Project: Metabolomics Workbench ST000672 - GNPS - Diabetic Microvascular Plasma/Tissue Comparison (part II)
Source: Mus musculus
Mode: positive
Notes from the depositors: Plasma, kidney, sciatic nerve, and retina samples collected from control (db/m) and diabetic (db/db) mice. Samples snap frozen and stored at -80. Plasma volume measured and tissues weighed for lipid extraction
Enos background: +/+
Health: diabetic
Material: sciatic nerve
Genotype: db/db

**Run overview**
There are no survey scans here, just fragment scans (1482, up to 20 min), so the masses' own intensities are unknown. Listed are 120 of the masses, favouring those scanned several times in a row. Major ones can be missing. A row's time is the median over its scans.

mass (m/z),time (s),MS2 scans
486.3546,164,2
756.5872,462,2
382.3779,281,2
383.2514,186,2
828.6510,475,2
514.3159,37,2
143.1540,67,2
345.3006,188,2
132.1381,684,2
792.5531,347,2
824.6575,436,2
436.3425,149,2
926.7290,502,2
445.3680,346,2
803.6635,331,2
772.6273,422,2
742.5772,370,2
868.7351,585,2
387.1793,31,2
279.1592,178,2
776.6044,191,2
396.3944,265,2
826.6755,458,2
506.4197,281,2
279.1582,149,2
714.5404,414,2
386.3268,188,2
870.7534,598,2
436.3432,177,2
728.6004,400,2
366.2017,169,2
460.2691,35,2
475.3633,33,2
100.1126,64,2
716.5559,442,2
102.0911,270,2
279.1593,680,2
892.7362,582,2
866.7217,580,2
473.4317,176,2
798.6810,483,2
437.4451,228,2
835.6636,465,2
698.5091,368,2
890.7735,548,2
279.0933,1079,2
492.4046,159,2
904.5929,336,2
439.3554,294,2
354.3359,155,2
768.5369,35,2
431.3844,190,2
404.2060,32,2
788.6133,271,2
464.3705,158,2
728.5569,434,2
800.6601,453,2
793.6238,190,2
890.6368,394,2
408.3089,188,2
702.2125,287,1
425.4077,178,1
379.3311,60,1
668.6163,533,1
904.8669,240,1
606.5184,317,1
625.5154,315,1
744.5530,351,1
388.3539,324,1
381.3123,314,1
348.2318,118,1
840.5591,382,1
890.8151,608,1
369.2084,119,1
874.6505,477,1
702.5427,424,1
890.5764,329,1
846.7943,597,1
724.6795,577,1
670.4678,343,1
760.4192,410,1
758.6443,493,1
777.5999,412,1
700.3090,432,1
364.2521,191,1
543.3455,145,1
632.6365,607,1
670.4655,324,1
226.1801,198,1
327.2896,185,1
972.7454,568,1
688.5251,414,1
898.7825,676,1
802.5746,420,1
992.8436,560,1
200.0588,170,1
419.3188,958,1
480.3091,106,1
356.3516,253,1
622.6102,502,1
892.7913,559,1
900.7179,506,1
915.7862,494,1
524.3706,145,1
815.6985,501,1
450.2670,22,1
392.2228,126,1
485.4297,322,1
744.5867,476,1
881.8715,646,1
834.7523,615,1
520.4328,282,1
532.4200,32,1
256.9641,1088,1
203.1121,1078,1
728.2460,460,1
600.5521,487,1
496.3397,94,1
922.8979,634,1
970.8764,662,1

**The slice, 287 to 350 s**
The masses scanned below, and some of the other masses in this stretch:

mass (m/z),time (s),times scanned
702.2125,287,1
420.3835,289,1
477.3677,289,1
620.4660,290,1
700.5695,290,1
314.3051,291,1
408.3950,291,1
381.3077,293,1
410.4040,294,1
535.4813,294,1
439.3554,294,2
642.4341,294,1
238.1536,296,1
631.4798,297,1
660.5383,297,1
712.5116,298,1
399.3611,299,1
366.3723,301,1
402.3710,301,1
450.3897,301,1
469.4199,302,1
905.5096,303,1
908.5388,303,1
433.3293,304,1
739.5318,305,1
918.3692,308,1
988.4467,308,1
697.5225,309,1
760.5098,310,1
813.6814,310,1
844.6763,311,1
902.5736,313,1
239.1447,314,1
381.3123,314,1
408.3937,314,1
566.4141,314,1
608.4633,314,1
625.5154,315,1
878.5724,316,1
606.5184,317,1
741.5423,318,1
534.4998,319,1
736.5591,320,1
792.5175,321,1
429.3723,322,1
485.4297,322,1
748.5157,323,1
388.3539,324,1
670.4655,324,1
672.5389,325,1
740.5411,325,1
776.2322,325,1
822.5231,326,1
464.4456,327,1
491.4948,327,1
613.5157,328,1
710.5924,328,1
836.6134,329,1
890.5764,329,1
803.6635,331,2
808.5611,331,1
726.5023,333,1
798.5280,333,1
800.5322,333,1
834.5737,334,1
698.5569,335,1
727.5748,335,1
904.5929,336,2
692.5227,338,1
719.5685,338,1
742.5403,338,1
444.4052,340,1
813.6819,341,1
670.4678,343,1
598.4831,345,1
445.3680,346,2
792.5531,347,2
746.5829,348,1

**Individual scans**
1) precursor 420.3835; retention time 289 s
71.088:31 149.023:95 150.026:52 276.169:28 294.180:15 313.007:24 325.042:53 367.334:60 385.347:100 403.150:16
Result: Ion formula probably C27H50NO2+.

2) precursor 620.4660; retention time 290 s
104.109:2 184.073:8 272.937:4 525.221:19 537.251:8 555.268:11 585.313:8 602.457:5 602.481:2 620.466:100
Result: Ion formula probably C33H67NO7P+.

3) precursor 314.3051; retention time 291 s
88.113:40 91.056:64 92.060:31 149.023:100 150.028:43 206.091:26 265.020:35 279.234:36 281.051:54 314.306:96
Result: Ion formula probably C19H40NO2+. This scan alone may not settle the call.

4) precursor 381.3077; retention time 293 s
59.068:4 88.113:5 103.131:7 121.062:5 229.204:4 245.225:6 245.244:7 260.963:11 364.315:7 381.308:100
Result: Fragments with one fitting formula: 88.113 C5H14N+. No formula scored well. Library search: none.

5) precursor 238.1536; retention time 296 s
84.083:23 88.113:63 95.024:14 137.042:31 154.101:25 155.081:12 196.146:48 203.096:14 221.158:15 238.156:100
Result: Fragments with one fitting formula: 95.024 C4H3N2O+, 88.113 C5H14N+. No formula scored well. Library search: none.

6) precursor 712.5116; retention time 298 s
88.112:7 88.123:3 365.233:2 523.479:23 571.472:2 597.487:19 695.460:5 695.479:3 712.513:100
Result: Fragments with one fitting formula: 88.112 C5H14N+. Tentative formulas, best first: C43H70NO7+, score 0.16. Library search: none.

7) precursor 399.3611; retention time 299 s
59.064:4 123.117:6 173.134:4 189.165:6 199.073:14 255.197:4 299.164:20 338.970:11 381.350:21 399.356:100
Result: Fragments with one fitting formula: 123.117 C9H15+. No formula scored well. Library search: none.

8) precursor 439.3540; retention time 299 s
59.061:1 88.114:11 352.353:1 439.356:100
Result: Composition C28H48NaO2+; not identified further. Another ion of the same compound would help confirm this.

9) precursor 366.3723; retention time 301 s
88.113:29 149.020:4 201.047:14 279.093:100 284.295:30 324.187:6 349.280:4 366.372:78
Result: Composition C24H48NO+; not identified further.

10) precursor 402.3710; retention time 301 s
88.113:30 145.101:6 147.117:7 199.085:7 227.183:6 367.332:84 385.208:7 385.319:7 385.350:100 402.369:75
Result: Fragments with one fitting formula: 147.117 C11H15+, 88.113 C5H14N+. No formula scored well. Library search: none.

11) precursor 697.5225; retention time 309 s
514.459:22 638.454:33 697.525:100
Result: [M+Na]+ of SM 32:1;O2, C37H75N2O6P. Estimated probability 0.96.
Fragment ions:
m/z 697.525 precursor
m/z 638.454 C34H66NNaO6P+ (loss of C3H9N)

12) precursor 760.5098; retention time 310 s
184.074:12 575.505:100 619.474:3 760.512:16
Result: [M+H]+ of PS 34:2, C40H74NO10P. Estimated probability 1.00.
Fragment ions:
m/z 760.512 precursor
m/z 575.505 C37H67O4+
m/z 184.074 C5H15NO4P+

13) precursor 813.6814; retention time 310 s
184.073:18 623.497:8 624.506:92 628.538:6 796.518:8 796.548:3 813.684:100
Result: Composition C47H94N2O6P+; not identified further.

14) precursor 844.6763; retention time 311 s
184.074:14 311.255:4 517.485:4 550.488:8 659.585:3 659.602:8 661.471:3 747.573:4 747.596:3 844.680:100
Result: [M+H]+ of PC 40:1, C48H94NO8P (rule-based lipid annotation).
Fragment ions:
m/z 844.680 precursor
m/z 517.485 C31H65O5+
m/z 184.074 C5H15NO4P+

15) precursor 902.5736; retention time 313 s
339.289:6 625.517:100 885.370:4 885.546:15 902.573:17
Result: Level 3: PI 38:5 | C47H81O13P | [M+NH4]+. Sum composition; the individual chains are not resolved.
Fragment ions:
m/z 902.573 precursor
m/z 885.546 C47H82O13P+ (loss of NH3)
m/z 339.289 C21H39O3+

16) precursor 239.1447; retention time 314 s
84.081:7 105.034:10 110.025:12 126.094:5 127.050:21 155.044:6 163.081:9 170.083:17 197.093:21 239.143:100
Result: No formula scored well. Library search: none.

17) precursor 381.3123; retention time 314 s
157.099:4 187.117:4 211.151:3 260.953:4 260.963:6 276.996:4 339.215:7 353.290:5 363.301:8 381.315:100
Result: Neutral losses: H2O to 363.301. No formula scored well. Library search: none.

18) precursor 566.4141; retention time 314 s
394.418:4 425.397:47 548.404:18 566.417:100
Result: Lipid: LPE 24:0 (C29H60NO7P, [M+H]+).
Fragment ions:
m/z 566.417 precursor
m/z 425.397 C27H53O3+

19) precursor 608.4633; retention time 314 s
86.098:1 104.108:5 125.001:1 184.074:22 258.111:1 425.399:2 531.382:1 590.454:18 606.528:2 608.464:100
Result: [M+H]+ of LPC 24:0, C32H66NO7P (rule-based lipid annotation).
Fragment ions:
m/z 608.464 precursor
m/z 590.454 C32H65NO6P+ (loss of H2O)
m/z 425.399 C27H53O3+
m/z 184.074 C5H15NO4P+
m/z 125.001 C2H6O4P+
m/z 104.108 C5H14NO+

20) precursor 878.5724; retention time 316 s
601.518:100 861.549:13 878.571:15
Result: Likely formula C45H81O13P ([M+NH4]+, ion C45H85NO13P+). Estimated probability 1.00.
Fragment ions:
m/z 878.571 precursor
m/z 861.549 C45H82O13P+ (loss of NH3)
m/z 601.518 C39H69O4+

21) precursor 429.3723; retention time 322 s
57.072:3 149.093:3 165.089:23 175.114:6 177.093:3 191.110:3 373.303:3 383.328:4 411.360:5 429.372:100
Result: Composition C29H49O2+; not identified further. This scan alone may not settle the call.

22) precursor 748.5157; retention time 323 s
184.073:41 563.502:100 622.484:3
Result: Likely formula C39H74NO10P ([M+H]+, ion C39H75NO10P+). Estimated probability 0.99.
Fragment ions:
m/z 563.502 C36H67O4+
m/z 184.073 C5H15NO4P+

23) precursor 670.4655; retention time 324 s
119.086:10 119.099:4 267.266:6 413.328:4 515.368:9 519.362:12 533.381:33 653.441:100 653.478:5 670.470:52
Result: Likely formula C40H60O7 ([M+NH4]+, ion C40H64NO7+). Estimated probability 0.78.
Fragment ions:
m/z 670.470 precursor
m/z 653.441 C40H61O7+ (loss of NH3)
m/z 533.381 C32H53O6+
m/z 119.086 C9H11+

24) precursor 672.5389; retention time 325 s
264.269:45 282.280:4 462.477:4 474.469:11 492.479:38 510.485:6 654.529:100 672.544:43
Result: HexCer 18:1;O2/14:0, C38H73NO8, [M+H]+; hexosylceramide by its class-specific fragments.
Fragment ions:
m/z 672.544 precursor
m/z 654.529 C38H72NO7+ (loss of H2O)
m/z 492.479 C32H62NO2+
m/z 474.469 C32H60NO+
m/z 282.280 C18H36NO+
m/z 264.269 C18H34N+

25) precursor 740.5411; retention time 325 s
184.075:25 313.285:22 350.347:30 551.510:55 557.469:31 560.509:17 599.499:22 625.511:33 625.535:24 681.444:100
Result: Ion formula probably C38H79NO10P+.

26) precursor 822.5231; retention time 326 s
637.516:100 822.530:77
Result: Level 3: PS 39:6 | C45H76NO10P | [M+H]+.

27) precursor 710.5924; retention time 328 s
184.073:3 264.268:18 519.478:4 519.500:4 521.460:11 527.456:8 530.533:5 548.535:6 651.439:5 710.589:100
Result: Likely formula C42H81NO8 ([M+H-H2O]+, ion C42H80NO7+). Estimated probability 0.90.
Fragment ions:
m/z 710.589 precursor
m/z 548.535 C40H68+•
m/z 530.533 C36H68NO+
m/z 521.460 C33H61O4+
m/z 519.478 C34H63O3+
m/z 264.268 C18H34N+

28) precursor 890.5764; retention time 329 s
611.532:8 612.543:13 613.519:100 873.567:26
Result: Lipid: PI 37:4 (C46H81O13P, [M+NH4]+).
Fragment ions:
m/z 613.519 C40H69O4+

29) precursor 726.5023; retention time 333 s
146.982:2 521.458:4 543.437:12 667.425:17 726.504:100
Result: Composition C38H74NNaO8P+; not identified further. Estimated probability 0.98.
Fragment ions:
m/z 726.504 precursor
m/z 543.437 C33H60NaO4+
m/z 521.458 C33H61O4+
m/z 146.982 C2H5NaO4P+

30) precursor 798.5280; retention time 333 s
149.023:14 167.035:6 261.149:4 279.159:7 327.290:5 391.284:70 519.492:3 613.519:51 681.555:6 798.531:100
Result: Fragments are those of a phosphatidylserine. Mass fits PS 37:4, C43H76NO10P, as [M+H]+.
Fragment ions:
m/z 798.531 precursor
m/z 613.519 C40H69O4+
m/z 391.284 C24H39O4+
m/z 327.290 C20H39O3+
m/z 279.159 C16H23O4+
m/z 261.149 C16H21O3+
m/z 167.035 C8H7O4+
m/z 149.023 C8H5O3+

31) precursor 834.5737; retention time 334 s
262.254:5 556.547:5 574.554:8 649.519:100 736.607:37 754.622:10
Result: Ion formula probably C44H84NO11S+. Estimated probability 0.75.
Fragment ions:
m/z 754.622 C44H84NO8+ (loss of SO3)
m/z 574.554 C38H72NO2+
m/z 262.254 C18H32N+

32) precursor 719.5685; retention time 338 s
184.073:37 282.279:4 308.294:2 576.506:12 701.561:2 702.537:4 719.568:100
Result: Ion formula probably C39H80N2O7P+. Estimated probability 0.65.
Fragment ions:
m/z 719.568 precursor
m/z 701.561 C39H78N2O6P+ (loss of H2O)
m/z 308.294 C20H38NO+
m/z 282.279 C18H36NO+
m/z 184.073 C5H15NO4P+

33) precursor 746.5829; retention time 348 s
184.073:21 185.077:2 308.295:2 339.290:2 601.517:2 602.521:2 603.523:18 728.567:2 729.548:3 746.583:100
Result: A weak lead: SM 36:2;O3, C41H81N2O7P, [M+H]+. What was isolated is the M+1 isotope of that ion. Estimated probability 0.56.

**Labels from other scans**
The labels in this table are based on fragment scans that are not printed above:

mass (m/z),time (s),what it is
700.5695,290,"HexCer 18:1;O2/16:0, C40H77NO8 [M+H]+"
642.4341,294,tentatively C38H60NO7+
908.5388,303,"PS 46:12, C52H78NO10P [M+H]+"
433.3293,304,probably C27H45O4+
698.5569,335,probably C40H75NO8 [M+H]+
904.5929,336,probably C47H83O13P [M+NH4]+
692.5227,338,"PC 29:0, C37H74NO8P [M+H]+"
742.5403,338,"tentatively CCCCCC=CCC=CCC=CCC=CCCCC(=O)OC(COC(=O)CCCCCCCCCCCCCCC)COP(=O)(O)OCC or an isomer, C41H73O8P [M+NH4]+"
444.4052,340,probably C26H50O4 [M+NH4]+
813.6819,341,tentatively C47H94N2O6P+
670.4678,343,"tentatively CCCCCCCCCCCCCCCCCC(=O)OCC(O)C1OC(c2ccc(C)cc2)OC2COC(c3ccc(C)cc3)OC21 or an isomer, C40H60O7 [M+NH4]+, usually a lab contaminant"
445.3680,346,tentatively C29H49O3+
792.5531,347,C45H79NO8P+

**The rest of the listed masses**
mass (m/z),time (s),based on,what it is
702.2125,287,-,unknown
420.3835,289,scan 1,tentatively C27H50NO2+
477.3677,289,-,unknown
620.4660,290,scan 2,tentatively C33H67NO7P+
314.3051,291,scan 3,tentatively C19H40NO2+
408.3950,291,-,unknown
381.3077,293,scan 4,unknown
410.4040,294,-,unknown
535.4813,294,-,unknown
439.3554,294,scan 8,probably C28H48NaO2+
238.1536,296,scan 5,unknown
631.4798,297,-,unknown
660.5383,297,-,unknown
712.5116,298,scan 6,unknown
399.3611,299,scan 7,unknown
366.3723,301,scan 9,probably C24H48NO+
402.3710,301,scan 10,unknown
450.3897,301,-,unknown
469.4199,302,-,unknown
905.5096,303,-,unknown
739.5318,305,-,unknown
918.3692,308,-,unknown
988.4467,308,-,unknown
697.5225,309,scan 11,"SM 32:1;O2, C37H75N2O6P [M+Na]+"
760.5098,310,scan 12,"PS 34:2, C40H74NO10P [M+H]+"
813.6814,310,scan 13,probably C47H94N2O6P+
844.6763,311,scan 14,"PC 40:1, C48H94NO8P [M+H]+"
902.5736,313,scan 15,"PI 38:5, C47H81O13P [M+NH4]+"
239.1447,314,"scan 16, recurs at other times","unknown (perhaps background, or a peak's tail)"
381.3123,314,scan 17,unknown
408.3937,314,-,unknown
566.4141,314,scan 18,"LPE 24:0, C29H60NO7P [M+H]+"
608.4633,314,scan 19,"LPC 24:0, C32H66NO7P [M+H]+"
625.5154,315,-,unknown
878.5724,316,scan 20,probably C45H81O13P [M+NH4]+
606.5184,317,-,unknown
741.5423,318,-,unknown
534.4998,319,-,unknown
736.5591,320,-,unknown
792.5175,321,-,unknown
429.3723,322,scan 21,probably C29H49O2+
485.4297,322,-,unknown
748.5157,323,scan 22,probably C39H74NO10P [M+H]+
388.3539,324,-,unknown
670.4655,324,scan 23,probably C40H60O7 [M+NH4]+
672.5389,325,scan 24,"HexCer 18:1;O2/14:0, C38H73NO8 [M+H]+"
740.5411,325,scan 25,tentatively C38H79NO10P+
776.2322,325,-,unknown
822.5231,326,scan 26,"PS 39:6, C45H76NO10P [M+H]+"
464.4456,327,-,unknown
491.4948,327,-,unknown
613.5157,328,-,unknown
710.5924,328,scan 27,probably C42H81NO8 [M+H-H2O]+
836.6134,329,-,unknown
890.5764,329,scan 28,"PI 37:4, C46H81O13P [M+NH4]+"
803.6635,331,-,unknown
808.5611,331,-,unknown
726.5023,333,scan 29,C38H74NNaO8P+
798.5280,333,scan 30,"PS 37:4, C43H76NO10P [M+H]+"
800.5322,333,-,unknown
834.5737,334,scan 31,tentatively C44H84NO11S+
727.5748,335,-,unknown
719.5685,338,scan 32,tentatively C39H80N2O7P+
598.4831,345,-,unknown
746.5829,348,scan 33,perhaps an isotope peak of C41H82N2O7P+